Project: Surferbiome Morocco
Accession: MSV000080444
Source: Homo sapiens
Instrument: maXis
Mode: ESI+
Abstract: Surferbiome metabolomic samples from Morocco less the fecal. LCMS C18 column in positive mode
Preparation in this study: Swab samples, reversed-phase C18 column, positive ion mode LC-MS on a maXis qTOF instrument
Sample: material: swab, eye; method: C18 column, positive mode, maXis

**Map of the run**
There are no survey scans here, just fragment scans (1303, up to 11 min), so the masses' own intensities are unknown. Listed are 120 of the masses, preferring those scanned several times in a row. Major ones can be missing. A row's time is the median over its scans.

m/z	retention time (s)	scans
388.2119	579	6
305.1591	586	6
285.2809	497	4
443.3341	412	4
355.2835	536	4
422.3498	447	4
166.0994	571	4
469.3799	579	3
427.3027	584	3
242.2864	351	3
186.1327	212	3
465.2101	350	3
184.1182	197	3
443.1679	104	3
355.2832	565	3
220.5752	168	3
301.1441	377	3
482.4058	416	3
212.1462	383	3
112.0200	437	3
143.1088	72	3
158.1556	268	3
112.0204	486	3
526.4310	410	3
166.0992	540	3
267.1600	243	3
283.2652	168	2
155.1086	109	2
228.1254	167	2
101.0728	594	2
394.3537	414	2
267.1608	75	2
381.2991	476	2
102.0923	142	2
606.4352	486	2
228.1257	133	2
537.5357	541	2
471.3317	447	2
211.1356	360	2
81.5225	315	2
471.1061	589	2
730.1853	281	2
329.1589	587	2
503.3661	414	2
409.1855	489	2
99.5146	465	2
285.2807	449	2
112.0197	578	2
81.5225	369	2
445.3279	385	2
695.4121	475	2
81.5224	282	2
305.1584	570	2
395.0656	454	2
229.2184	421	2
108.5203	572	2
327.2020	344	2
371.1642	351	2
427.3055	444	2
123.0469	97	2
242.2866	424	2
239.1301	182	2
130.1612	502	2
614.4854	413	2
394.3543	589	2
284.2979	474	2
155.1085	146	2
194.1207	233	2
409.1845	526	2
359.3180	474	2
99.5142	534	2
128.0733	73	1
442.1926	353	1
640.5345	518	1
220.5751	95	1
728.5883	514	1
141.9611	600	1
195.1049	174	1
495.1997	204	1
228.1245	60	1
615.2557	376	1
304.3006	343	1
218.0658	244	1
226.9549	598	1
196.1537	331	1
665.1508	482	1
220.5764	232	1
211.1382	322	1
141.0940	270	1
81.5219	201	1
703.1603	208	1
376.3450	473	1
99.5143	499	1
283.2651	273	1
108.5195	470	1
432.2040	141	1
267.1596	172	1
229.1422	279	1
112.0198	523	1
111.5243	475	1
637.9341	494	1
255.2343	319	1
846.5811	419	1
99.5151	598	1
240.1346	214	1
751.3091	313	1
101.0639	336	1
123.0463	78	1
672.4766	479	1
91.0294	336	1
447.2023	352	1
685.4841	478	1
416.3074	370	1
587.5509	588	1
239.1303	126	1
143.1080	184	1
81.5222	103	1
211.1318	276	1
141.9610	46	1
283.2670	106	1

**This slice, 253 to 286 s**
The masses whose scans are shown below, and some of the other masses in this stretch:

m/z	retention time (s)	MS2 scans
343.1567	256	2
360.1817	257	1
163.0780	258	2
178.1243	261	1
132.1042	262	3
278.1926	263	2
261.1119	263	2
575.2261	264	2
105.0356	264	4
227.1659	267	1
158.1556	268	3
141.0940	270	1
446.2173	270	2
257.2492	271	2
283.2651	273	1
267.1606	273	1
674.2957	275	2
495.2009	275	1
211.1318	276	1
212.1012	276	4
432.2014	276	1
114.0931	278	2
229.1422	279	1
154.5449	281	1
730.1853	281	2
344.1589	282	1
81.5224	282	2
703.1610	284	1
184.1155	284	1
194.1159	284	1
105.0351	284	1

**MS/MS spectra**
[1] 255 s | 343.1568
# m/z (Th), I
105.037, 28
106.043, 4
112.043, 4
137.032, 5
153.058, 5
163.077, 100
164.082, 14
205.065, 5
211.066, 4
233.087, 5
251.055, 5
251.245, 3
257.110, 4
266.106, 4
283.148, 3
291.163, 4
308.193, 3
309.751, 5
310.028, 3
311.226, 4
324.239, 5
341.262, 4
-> [M+H]+ of C20H22O5; a weak lead is Di(propylene glycol) dibenzoate, CC(COCC(C)OC(=O)c1ccccc1)OC(=O)c1ccccc1 or something close to it. This scan alone may not settle the call.
Peak assignments: 163.077 = C10H11O2+
Candidates for C20H22O5 [M+H]+, with the chance of each: Di(propylene glycol) dibenzoate, CC(COCC(C)OC(=O)c1ccccc1)OC(=O)c1ccccc1 39%; 2-(2-benzoyloxypropoxy)propyl benzoate, CC(COC(=O)c1ccccc1)OCC(C)OC(=O)c1ccccc1 17%; 3-(3-benzoyloxypropoxy)propyl benzoate, O=C(OCCCOCCCOC(=O)c1ccccc1)c1ccccc1 8%; something else 36%

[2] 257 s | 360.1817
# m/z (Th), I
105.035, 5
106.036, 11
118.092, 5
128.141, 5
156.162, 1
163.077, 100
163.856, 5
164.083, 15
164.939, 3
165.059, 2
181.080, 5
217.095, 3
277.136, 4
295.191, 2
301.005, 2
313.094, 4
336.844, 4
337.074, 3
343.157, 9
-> [M+NH4]+ of C20H22O5; probably Di(propylene glycol) dibenzoate, CC(COCC(C)OC(=O)c1ccccc1)OC(=O)c1ccccc1 or a near isomer. Likely class: Benzene and substituted derivatives.
Peak assignments: 105.035 = C7H5O+; 163.077 = C10H11O2+; 343.157 = C20H23O5+ loss of NH3
Candidates for C20H22O5 [M+NH4]+, with the chance of each: Di(propylene glycol) dibenzoate, CC(COCC(C)OC(=O)c1ccccc1)OC(=O)c1ccccc1 24%; 2-(2-benzoyloxypropoxy)propyl benzoate, CC(COC(=O)c1ccccc1)OCC(C)OC(=O)c1ccccc1 19%; 2-(1-benzoyloxypropan-2-yloxy)propyl benzoate, CC(COC(=O)c1ccccc1)OC(C)COC(=O)c1ccccc1 9%; 3-(3-benzoyloxypropoxy)propyl benzoate, O=C(OCCCOCCCOC(=O)c1ccccc1)c1ccccc1 6%; something else 42%

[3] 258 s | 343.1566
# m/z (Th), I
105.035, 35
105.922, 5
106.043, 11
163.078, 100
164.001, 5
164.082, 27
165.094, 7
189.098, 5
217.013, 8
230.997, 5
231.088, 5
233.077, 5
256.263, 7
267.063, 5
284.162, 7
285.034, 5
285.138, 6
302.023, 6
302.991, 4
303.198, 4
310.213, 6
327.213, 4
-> [M+H]+ of C20H22O5; a weak lead is Di(propylene glycol) dibenzoate, CC(COCC(C)OC(=O)c1ccccc1)OC(=O)c1ccccc1 or something close to it. This scan alone may not settle the call.
Peak assignments: 105.035 = C7H5O+; 163.078 = C10H11O2+; 165.094 = C10H13O2+
Candidates for C20H22O5 [M+H]+, with the chance of each: Di(propylene glycol) dibenzoate, CC(COCC(C)OC(=O)c1ccccc1)OC(=O)c1ccccc1 39%; 2-(2-benzoyloxypropoxy)propyl benzoate, CC(COC(=O)c1ccccc1)OCC(C)OC(=O)c1ccccc1 5%; 3-(3-benzoyloxypropoxy)propyl benzoate, O=C(OCCCOCCCOC(=O)c1ccccc1)c1ccccc1 5%; something else 51%

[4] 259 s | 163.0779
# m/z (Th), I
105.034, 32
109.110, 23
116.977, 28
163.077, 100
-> Tentative composition C10H11O2+. This scan alone may not settle the call.

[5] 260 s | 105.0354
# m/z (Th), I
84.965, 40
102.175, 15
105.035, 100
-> Tentative composition C7H5O+. Possibly formed in the source.

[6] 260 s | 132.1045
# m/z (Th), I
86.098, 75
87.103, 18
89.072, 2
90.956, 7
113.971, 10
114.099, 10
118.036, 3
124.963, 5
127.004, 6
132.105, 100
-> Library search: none. No confident formula. Precursor loses CH2O2 to 86.098. Low-mass fragments fit 86.098 C5H12N+. Possible markers: 86.098 (leucine or isoleucine immonium).

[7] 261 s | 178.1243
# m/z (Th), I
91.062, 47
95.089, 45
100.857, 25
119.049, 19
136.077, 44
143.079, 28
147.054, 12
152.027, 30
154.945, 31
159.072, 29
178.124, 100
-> Tentative composition C11H16NO+. This spectrum alone may not be enough to confirm it. Some main peaks are unassigned, so the spectrum may be mixed.

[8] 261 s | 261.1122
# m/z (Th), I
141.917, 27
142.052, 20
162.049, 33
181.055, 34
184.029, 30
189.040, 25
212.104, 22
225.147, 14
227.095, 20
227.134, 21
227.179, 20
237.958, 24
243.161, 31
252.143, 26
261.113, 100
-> Tentative composition C13H18NaO4+. This ion alone may not settle the call. Some main peaks are unassigned, so the spectrum may be mixed.

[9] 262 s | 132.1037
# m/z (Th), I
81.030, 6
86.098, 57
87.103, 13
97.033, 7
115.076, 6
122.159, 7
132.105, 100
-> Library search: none. Ranked ion formulas (unconfirmed): C6H14NO2+ 0.43. Precursor loses CH2O2 to 86.098. Low-mass fragments fit 86.098 C5H12N+. Possible markers: 86.098 (leucine or isoleucine immonium).

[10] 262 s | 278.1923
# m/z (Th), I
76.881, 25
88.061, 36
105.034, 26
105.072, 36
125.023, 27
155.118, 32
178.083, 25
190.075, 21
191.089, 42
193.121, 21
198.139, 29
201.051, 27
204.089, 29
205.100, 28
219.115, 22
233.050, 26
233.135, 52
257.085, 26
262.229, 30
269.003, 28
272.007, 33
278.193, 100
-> Tentative composition C20H24N+. Some main peaks are unassigned, so the spectrum may be mixed.

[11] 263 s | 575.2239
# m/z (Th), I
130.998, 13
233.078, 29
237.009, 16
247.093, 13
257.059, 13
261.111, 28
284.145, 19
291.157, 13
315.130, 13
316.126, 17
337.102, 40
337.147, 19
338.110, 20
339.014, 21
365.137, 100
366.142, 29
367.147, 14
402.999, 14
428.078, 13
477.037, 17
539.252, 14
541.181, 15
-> Tentative composition C31H36NaO9+. This scan alone may not settle the call.

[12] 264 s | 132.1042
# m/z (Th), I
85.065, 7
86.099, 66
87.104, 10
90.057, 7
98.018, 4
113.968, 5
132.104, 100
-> Tentative composition C6H14NO2+. This scan alone may not settle the call.
Peak assignments: 85.065 = C5H9O+ loss of CH5NO; 86.099 = C5H12N+ loss of CH2O2; 90.057 = C3H8NO2+ loss of C3H6; 132.104 = C6H14NO2+ precursor
Candidates for C6H13NO2 [M+H]+, with the chance of each: 2-(propylamino)propanoic acid, CCCNC(C)C(=O)O 6%; Leucine, CC(C)CC(N)C(=O)O 6%; something else 88%

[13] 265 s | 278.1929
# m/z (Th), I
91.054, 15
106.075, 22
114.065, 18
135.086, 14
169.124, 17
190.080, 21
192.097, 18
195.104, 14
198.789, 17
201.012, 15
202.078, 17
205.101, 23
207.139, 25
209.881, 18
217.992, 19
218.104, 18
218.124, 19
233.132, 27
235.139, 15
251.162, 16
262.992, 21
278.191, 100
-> Tentative composition C20H24N+. Some main peaks are unassigned, so the spectrum may be mixed.

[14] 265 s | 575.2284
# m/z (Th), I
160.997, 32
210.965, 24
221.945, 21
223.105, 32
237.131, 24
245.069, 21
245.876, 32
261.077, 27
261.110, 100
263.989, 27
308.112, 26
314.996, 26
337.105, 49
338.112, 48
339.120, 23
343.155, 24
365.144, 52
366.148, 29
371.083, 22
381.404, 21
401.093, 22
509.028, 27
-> Tentative composition C31H36NaO9+. This scan alone may not settle the call.
Peak assignments: 237.131 = C17H17O+; 245.069 = C10H13O7+; 261.110 = C13H18NaO4+; 337.105 = C18H18NaO5+; 339.120 = C18H20NaO5+; 365.144 = C22H21O5+; 371.083 = C19H15O8+; 401.093 = C20H17O9+

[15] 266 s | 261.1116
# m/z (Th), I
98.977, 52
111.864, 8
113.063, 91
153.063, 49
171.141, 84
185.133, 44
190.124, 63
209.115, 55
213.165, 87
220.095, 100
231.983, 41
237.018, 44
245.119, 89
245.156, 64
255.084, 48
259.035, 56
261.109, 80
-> Tentative composition C13H18NaO4+. This ion alone may not settle the call. Some main peaks are unassigned, so the spectrum may be mixed.

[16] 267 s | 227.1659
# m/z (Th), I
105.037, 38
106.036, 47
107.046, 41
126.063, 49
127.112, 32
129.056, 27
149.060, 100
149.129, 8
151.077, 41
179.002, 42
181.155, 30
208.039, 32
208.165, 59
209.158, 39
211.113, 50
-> Tentative composition C13H23O3+. This spectrum alone may not be enough to confirm it. Some main peaks are unassigned, so the spectrum may be mixed.

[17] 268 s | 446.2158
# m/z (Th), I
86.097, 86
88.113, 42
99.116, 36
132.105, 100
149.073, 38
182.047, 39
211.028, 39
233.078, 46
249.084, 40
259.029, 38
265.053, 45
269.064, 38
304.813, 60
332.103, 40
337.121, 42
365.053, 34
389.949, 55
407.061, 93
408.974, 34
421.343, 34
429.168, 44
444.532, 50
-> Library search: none. No confident formula. Low-mass fragments fit 132.105 C6H14NO2+, 88.113 C5H14N+, 86.097 C5H12N+. Possible markers: 86.097 (leucine or isoleucine immonium).

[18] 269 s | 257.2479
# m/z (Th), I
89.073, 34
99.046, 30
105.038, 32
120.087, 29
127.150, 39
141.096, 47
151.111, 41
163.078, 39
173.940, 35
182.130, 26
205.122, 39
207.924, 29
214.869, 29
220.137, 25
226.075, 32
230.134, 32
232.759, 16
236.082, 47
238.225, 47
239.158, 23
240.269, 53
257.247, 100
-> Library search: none. No confident formula. Low-mass fragments fit 127.150 C9H19+.

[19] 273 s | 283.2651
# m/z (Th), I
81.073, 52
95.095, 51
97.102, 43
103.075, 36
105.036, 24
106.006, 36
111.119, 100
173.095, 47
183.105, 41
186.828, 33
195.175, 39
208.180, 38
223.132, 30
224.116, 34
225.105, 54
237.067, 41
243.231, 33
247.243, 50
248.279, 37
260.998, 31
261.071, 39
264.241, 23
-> Tentative composition C18H35O2+. Some main peaks are unassigned, so the spectrum may be mixed.

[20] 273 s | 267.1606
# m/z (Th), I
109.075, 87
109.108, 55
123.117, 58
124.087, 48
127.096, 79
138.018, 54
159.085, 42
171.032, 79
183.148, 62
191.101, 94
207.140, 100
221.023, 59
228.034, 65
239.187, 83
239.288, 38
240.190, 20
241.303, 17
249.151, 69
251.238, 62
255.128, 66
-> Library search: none. No confident formula. Precursor loses H2O to 249.151, C2H4O2 to 207.140.

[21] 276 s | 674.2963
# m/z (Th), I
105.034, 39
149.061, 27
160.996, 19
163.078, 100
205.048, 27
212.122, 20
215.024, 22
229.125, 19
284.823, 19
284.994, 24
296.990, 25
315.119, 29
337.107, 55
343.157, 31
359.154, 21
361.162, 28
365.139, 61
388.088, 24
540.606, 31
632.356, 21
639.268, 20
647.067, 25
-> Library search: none. Ranked ion formulas (unconfirmed): C31H49NO13P+ 0.09.

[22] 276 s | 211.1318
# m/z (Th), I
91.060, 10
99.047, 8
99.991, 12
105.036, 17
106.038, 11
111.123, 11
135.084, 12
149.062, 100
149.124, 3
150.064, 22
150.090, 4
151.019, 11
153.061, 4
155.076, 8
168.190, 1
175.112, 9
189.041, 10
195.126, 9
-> Ion C12H19O3+, likely [M+H]+ of C12H18O3; structure open. This scan alone may not settle the call.
Peak assignments: 99.047 = C5H7O2+; 105.036 = C7H5O+; 149.062 = C9H9O2+; 175.112 = C12H15O+ loss of 2 H2O

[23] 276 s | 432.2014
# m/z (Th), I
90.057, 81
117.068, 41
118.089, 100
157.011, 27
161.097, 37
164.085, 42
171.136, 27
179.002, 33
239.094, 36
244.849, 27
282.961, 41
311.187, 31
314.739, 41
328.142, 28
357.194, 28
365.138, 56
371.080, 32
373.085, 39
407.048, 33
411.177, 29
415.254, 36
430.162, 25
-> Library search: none. No confident formula. Low-mass fragments fit 118.089 C5H12NO2+, 90.057 C3H8NO2+.

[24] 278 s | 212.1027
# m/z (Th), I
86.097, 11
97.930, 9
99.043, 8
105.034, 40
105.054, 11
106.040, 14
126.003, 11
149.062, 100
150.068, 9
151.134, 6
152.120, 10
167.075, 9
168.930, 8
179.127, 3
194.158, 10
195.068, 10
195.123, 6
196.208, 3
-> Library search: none. No confident formula. Low-mass fragments fit 105.054 C4H9O3+, 86.097 C5H12N+.

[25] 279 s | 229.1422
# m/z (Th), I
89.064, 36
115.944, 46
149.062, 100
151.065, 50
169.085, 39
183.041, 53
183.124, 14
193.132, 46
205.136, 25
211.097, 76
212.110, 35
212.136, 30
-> Tentative composition C12H21O4+. This scan alone may not settle the call. Some main peaks are unassigned, so the spectrum may be mixed.

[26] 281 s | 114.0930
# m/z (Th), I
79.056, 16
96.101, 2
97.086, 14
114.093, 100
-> Tentative composition C6H12NO+.
Peak assignments: 79.056 = C6H7+ loss of H2O + NH3; 114.093 = C6H12NO+ precursor

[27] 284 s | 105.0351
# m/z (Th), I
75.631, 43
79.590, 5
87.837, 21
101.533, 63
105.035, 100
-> Tentative composition C7H5O+. Possibly formed in the source. Some main peaks are unassigned, so the spectrum may be mixed.

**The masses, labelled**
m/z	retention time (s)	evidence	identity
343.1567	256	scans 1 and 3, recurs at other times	tentatively Di(propylene glycol) dibenzoate or an isomer, C20H22O5 [M+H]+, usually a lab contaminant (perhaps background, or a peak's tail)
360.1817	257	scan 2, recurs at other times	likely Di(propylene glycol) dibenzoate or an isomer, C20H22O5 [M+NH4]+, usually a lab contaminant (perhaps background, or a peak's tail)
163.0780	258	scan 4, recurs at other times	tentatively C10H11O2+ (perhaps background, or a peak's tail)
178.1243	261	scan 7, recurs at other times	tentatively C11H16NO+ (the spectrum may be mixed) (perhaps background, or a peak's tail)
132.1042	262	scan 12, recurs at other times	tentatively C6H14NO2+ (perhaps background, or a peak's tail)
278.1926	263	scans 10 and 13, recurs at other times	tentatively C20H24N+ (the spectrum may be mixed) (perhaps background, or a peak's tail)
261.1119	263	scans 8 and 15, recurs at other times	tentatively C13H18NaO4+ (the spectrum may be mixed) (perhaps background, or a peak's tail)
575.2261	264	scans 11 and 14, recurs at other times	tentatively C31H36NaO9+ (perhaps background, or a peak's tail)
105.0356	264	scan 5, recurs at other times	tentatively C7H5O+ (perhaps background, or a peak's tail)
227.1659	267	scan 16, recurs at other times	tentatively C13H23O3+ (the spectrum may be mixed) (perhaps background, or a peak's tail)
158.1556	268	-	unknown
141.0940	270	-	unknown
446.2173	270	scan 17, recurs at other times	unknown (perhaps background, or a peak's tail)
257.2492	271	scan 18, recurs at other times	unknown (perhaps background, or a peak's tail)
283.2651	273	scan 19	tentatively C18H35O2+ (the spectrum may be mixed)
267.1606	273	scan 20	unknown
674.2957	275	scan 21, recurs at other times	unknown (perhaps background, or a peak's tail)
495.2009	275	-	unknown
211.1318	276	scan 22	probably C12H18O3 [M+H]+
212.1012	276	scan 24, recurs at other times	unknown (perhaps background, or a peak's tail)
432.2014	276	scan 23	unknown
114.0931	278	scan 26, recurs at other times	tentatively C6H12NO+ (perhaps background, or a peak's tail)
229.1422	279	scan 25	tentatively C12H21O4+ (the spectrum may be mixed)
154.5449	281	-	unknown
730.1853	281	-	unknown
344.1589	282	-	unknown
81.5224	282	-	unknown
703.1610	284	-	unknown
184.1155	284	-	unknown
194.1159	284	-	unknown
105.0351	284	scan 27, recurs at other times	tentatively C7H5O+ (the spectrum may be mixed) (perhaps background, or a peak's tail)